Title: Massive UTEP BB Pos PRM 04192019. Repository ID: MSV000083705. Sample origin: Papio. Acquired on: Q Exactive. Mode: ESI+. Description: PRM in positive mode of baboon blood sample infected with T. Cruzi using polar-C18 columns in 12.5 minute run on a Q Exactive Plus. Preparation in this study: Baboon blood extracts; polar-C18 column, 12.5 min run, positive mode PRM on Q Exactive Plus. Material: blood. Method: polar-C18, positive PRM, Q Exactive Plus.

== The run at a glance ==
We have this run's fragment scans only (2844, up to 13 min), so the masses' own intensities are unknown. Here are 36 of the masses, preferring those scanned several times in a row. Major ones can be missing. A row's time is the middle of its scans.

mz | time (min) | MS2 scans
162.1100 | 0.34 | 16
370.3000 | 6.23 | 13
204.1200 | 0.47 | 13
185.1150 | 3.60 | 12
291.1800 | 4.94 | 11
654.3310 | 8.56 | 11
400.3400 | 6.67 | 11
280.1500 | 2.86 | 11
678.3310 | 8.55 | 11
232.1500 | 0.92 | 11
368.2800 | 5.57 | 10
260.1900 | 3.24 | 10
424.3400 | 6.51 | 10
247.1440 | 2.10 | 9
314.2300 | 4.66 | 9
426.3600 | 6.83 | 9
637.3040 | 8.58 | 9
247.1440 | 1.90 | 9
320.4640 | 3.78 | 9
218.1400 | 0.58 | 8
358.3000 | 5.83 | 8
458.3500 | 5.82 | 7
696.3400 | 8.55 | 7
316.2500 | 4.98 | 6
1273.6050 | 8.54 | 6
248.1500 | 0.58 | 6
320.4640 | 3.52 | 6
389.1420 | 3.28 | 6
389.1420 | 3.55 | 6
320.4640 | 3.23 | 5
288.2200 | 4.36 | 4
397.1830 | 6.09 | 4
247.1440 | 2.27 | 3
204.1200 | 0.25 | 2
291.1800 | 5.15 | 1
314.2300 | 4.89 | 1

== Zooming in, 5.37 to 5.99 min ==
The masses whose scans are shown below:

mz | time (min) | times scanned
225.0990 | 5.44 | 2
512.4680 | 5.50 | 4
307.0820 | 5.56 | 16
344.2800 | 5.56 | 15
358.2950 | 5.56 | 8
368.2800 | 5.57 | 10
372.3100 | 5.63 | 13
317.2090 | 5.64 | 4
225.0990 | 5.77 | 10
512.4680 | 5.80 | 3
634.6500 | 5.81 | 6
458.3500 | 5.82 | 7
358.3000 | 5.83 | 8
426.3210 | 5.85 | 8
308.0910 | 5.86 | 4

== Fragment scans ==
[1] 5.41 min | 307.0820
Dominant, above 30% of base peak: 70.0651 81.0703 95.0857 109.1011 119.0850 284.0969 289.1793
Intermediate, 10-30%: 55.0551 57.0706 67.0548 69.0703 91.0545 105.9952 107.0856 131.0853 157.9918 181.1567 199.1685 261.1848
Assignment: Ion formula probably C16H11N4O3+. This spectrum alone may not be enough to confirm it.

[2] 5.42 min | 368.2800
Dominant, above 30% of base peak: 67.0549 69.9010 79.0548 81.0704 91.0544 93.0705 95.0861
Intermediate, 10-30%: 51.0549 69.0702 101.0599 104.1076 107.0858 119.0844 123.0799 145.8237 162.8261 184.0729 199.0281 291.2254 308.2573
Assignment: The ion is C21H38NO4+.
Peak formulas, by exact mass:
- 67.0549 C5H7+
- 69.0702 C5H9+
- 79.0548 C6H7+
- 81.0704 C6H9+
- 91.0544 C7H7+
- 93.0705 C7H9+
- 95.0861 C7H11+
- 101.0599 C5H9O2+
- 104.1076 C5H14NO+
- 107.0858 C8H11+
- 119.0844 C9H11+
- 123.0799 C8H11O+
- 308.2573 C19H34NO2+

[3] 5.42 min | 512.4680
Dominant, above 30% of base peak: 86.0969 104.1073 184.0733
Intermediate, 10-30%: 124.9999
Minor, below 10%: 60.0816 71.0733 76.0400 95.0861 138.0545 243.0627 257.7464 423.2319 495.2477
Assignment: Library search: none. No formula scored well. By mass alone: 104.1073 C5H14NO+, 86.0969 C5H12N+, 60.0816 C3H10N+. Possible markers: 104.1073 (choline).

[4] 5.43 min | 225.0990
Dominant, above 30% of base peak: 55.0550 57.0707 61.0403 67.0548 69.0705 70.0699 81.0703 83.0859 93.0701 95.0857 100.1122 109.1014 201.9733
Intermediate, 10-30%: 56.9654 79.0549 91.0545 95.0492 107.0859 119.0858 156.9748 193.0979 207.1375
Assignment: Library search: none. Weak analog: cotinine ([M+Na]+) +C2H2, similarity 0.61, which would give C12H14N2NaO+. No formula scored well. By mass alone: 119.0858 C9H11+, 109.1014 C8H13+, 107.0859 C8H11+, 100.1122 C6H14N+, 95.0857 C7H11+, 93.0701 C7H9+, 91.0545 C7H7+, 83.0859 C6H11+, 81.0703 C6H9+, 79.0549 C6H7+, 69.0705 C5H9+, 67.0548 C5H7+, 57.0707 C4H9+, 55.0550 C4H7+. Possible markers: 91.0545 (benzyl or tropylium).

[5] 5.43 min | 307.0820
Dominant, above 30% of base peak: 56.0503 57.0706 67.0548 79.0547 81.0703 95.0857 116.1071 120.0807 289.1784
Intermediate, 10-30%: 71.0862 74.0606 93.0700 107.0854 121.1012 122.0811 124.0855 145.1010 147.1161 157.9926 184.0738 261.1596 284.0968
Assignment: Ion formula probably C16H11N4O3+. This spectrum alone may not be enough to confirm it.

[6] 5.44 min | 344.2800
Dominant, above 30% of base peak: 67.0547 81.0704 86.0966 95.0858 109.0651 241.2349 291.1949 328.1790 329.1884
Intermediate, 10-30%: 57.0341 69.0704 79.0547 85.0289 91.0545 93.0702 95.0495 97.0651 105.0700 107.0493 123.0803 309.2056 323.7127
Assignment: Ion formula probably C19H38NO4+.
Peak formulas, by exact mass:
- 57.0341 C3H5O+
- 67.0547 C5H7+
- 69.0704 C5H9+
- 79.0547 C6H7+
- 81.0704 C6H9+
- 85.0289 C4H5O2+
- 86.0966 C5H12N+
- 91.0545 C7H7+
- 93.0702 C7H9+
- 95.0495 C6H7O+
- 95.0858 C7H11+
- 97.0651 C6H9O+
- 105.0700 C8H9+
- 107.0493 C7H7O+
- 109.0651 C7H9O+
- 123.0803 C8H11O+

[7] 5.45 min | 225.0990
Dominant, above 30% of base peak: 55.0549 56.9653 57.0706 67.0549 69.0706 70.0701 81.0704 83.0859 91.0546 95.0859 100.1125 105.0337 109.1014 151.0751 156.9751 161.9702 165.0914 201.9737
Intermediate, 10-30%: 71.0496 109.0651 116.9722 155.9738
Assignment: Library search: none. No formula scored well. By mass alone: 109.1014 C8H13+, 100.1125 C6H14N+, 95.0859 C7H11+, 91.0546 C7H7+, 83.0859 C6H11+, 81.0704 C6H9+, 69.0706 C5H9+, 67.0549 C5H7+, 57.0706 C4H9+, 55.0549 C4H7+. Possible markers: 91.0546 (benzyl or tropylium).

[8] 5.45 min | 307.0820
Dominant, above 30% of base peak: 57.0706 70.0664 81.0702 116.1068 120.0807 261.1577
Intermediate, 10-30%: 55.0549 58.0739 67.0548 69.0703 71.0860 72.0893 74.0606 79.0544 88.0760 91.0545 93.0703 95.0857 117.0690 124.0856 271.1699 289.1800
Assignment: Ion formula probably C16H11N4O3+. This spectrum alone may not be enough to confirm it.

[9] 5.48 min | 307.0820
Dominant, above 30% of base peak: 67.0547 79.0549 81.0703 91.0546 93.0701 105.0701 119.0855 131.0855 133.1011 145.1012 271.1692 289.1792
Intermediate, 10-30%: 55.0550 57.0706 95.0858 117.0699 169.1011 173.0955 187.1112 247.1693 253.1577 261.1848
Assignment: Ion formula probably C16H11N4O3+. This spectrum alone may not be enough to confirm it.

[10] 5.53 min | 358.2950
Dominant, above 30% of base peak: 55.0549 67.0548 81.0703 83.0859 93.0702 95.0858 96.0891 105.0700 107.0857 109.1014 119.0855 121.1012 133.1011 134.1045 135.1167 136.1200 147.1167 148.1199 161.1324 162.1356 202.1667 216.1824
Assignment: Ion formula probably C20H40NO4+. This scan alone may not settle the call.
Peak formulas, by exact mass:
- 55.0549 C4H7+
- 67.0548 C5H7+
- 81.0703 C6H9+
- 83.0859 C6H11+
- 93.0702 C7H9+
- 95.0858 C7H11+
- 105.0700 C8H9+
- 107.0857 C8H11+
- 109.1014 C8H13+
- 119.0855 C9H11+
- 121.1012 C9H13+
- 133.1011 C10H13+
- 135.1167 C10H15+
- 147.1167 C11H15+
- 161.1324 C12H17+

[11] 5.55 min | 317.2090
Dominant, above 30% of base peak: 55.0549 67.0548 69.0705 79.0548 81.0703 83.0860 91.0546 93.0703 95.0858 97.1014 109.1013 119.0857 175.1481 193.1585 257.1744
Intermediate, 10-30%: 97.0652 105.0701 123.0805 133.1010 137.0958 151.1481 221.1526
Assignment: C20H29O3+; most likely C20H28O3 as [M+H]+. No structure assigned. This scan alone may not settle the call.
Peak formulas, by exact mass:
- 55.0549 C4H7+
- 67.0548 C5H7+
- 69.0705 C5H9+
- 79.0548 C6H7+
- 81.0703 C6H9+
- 83.0860 C6H11+
- 91.0546 C7H7+
- 93.0703 C7H9+
- 95.0858 C7H11+
- 97.0652 C6H9O+
- 97.1014 C7H13+
- 105.0701 C8H9+
- 109.1013 C8H13+
- 119.0857 C9H11+
- 123.0805 C8H11O+
- 133.1010 C10H13+
- 137.0958 C9H13O+
- 151.1481 C11H19+
- 175.1481 C13H19+
- 193.1585 C13H21O+
- 221.1526 C14H21O2+

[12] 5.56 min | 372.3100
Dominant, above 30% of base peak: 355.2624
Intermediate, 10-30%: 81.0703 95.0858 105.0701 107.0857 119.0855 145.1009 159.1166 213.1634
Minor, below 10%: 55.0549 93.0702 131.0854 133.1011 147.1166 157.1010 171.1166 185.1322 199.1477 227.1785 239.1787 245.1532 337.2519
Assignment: Ion formula probably C21H42NO4+. This scan alone may not settle the call. Some main peaks are unassigned, so the spectrum may be mixed.

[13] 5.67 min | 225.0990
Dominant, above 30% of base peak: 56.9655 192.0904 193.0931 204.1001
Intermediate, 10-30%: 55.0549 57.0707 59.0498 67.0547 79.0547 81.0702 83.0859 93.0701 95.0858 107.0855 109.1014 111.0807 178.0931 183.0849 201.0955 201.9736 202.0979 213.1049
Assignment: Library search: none. No formula scored well. By mass alone: 109.1014 C8H13+, 95.0858 C7H11+, 93.0701 C7H9+, 83.0859 C6H11+, 81.0702 C6H9+, 79.0547 C6H7+, 67.0547 C5H7+, 59.0498 C3H7O+, 57.0707 C4H9+, 55.0549 C4H7+.

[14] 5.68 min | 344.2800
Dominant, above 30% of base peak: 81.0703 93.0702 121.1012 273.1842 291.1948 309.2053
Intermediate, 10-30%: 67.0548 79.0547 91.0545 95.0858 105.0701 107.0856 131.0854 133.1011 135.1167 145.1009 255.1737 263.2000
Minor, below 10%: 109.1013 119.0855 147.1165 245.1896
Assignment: The ion is C19H38NO4+. This scan alone may not settle the call.
Peak formulas, by exact mass:
- 67.0548 C5H7+
- 79.0547 C6H7+
- 81.0703 C6H9+
- 91.0545 C7H7+
- 93.0702 C7H9+
- 95.0858 C7H11+
- 105.0701 C8H9+
- 107.0856 C8H11+
- 109.1013 C8H13+
- 119.0855 C9H11+
- 121.1012 C9H13+
- 131.0854 C10H11+
- 133.1011 C10H13+
- 135.1167 C10H15+
- 145.1009 C11H13+
- 147.1165 C11H15+
- 245.1896 C17H25O+
- 263.2000 C17H27O2+

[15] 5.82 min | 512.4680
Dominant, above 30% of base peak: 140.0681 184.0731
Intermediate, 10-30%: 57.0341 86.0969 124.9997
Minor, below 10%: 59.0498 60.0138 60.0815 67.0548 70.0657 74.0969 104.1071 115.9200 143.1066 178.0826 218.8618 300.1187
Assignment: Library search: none. No formula scored well. By mass alone: 86.0969 C5H12N+, 60.0815 C3H10N+, 59.0498 C3H7O+, 57.0341 C3H5O+.

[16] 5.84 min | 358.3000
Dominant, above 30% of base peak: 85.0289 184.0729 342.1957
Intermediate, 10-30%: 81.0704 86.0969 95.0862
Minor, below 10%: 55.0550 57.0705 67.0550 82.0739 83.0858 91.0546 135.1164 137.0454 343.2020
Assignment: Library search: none. No formula scored well. By mass alone: 95.0862 C7H11+, 91.0546 C7H7+, 86.0969 C5H12N+, 85.0289 C4H5O2+, 83.0858 C6H11+, 81.0704 C6H9+, 67.0550 C5H7+, 57.0705 C4H9+, 55.0550 C4H7+.

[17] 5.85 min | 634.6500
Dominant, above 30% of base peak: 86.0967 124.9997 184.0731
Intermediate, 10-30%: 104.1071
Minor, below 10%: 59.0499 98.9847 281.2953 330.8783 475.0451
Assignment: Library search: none. No formula scored well. By mass alone: 104.1071 C5H14NO+, 86.0967 C5H12N+, 59.0499 C3H7O+. Possible markers: 104.1071 (choline).

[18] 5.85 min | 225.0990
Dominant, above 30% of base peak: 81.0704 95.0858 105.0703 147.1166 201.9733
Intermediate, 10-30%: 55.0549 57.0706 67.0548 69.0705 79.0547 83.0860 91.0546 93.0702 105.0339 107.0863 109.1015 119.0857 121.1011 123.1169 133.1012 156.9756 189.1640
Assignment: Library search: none. No formula scored well. By mass alone: 119.0857 C9H11+, 109.1015 C8H13+, 107.0863 C8H11+, 105.0703 C8H9+, 95.0858 C7H11+, 93.0702 C7H9+, 91.0546 C7H7+, 83.0860 C6H11+, 81.0704 C6H9+, 79.0547 C6H7+, 69.0705 C5H9+, 67.0548 C5H7+, 57.0706 C4H9+, 55.0549 C4H7+. Possible markers: 91.0546 (benzyl or tropylium).

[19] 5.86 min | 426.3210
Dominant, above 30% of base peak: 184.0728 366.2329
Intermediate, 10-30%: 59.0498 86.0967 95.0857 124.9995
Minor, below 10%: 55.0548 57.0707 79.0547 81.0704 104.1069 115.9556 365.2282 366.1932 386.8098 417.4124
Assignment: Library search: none. No formula scored well. By mass alone: 104.1069 C5H14NO+, 95.0857 C7H11+, 86.0967 C5H12N+, 79.0547 C6H7+, 59.0498 C3H7O+, 57.0707 C4H9+, 55.0548 C4H7+.

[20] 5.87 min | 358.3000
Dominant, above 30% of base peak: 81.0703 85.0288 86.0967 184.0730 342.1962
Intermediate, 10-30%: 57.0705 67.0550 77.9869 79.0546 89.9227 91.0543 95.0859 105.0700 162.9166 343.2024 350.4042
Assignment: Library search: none. No formula scored well. By mass alone: 105.0700 C8H9+, 95.0859 C7H11+, 91.0543 C7H7+, 86.0967 C5H12N+, 85.0288 C4H5O2+, 81.0703 C6H9+, 79.0546 C6H7+, 67.0550 C5H7+, 57.0705 C4H9+.

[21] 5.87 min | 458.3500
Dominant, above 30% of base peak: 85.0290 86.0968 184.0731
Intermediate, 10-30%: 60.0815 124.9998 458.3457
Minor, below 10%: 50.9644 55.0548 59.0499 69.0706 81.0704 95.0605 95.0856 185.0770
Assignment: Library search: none. No formula scored well. By mass alone: 95.0605 C5H7N2+, 86.0968 C5H12N+, 85.0290 C4H5O2+, 81.0704 C6H9+, 60.0815 C3H10N+. Possible markers: 85.0290 (the acylcarnitine marker).

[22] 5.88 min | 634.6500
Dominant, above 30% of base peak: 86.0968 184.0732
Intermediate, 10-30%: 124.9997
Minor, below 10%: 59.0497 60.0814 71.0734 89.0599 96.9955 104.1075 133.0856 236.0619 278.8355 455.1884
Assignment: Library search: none. No formula scored well. By mass alone: 104.1075 C5H14NO+, 89.0599 C4H9O2+, 86.0968 C5H12N+, 60.0814 C3H10N+.

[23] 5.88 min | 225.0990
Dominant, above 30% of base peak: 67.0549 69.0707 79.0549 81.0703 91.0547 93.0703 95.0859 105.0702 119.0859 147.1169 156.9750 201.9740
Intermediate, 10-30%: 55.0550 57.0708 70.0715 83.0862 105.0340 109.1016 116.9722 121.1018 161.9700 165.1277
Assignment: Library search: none. No formula scored well. By mass alone: 121.1018 C9H13+, 119.0859 C9H11+, 109.1016 C8H13+, 105.0702 C8H9+, 95.0859 C7H11+, 93.0703 C7H9+, 91.0547 C7H7+, 83.0862 C6H11+, 81.0703 C6H9+, 79.0549 C6H7+, 69.0707 C5H9+, 67.0549 C5H7+, 57.0708 C4H9+, 55.0550 C4H7+. Possible markers: 91.0547 (benzyl or tropylium).

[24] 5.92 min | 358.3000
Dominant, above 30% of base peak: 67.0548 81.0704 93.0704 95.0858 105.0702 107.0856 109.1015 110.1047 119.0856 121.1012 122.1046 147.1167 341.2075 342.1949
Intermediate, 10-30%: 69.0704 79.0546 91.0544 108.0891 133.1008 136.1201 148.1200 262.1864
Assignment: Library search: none. No formula scored well. By mass alone: 119.0856 C9H11+, 109.1015 C8H13+, 107.0856 C8H11+, 105.0702 C8H9+, 95.0858 C7H11+, 93.0704 C7H9+, 91.0544 C7H7+, 81.0704 C6H9+, 79.0546 C6H7+, 69.0704 C5H9+, 67.0548 C5H7+. Possible markers: 91.0544 (benzyl or tropylium).

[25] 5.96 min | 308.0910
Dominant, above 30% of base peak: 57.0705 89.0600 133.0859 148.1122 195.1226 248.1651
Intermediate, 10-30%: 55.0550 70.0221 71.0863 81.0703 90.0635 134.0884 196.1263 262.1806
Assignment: Ion formula probably C16H15NNaO4+. This ion alone may not settle the call.

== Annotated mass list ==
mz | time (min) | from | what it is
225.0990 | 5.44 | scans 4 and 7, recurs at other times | unknown (perhaps background, or a peak's tail)
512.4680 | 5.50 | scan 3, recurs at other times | unknown (perhaps background, or a peak's tail)
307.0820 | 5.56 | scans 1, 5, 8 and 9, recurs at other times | tentatively C16H11N4O3+ (perhaps background, or a peak's tail)
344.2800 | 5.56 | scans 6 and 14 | tentatively C19H38NO4+
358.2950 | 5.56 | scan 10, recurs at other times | tentatively C20H40NO4+ (perhaps background, or a peak's tail)
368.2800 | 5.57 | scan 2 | C21H38NO4+
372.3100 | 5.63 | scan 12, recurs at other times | tentatively C21H42NO4+ (the spectrum may be mixed) (perhaps background, or a peak's tail)
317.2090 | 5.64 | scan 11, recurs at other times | probably C20H28O3 [M+H]+ (perhaps background, or a peak's tail)
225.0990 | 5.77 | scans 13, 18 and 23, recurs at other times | unknown (perhaps background, or a peak's tail)
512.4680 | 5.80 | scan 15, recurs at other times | unknown (perhaps background, or a peak's tail)
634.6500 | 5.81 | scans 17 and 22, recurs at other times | unknown (perhaps background, or a peak's tail)
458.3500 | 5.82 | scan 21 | unknown
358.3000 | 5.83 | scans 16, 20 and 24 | unknown
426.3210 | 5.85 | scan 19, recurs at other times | unknown (perhaps background, or a peak's tail)
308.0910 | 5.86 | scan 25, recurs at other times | tentatively C16H15NNaO4+ (perhaps background, or a peak's tail)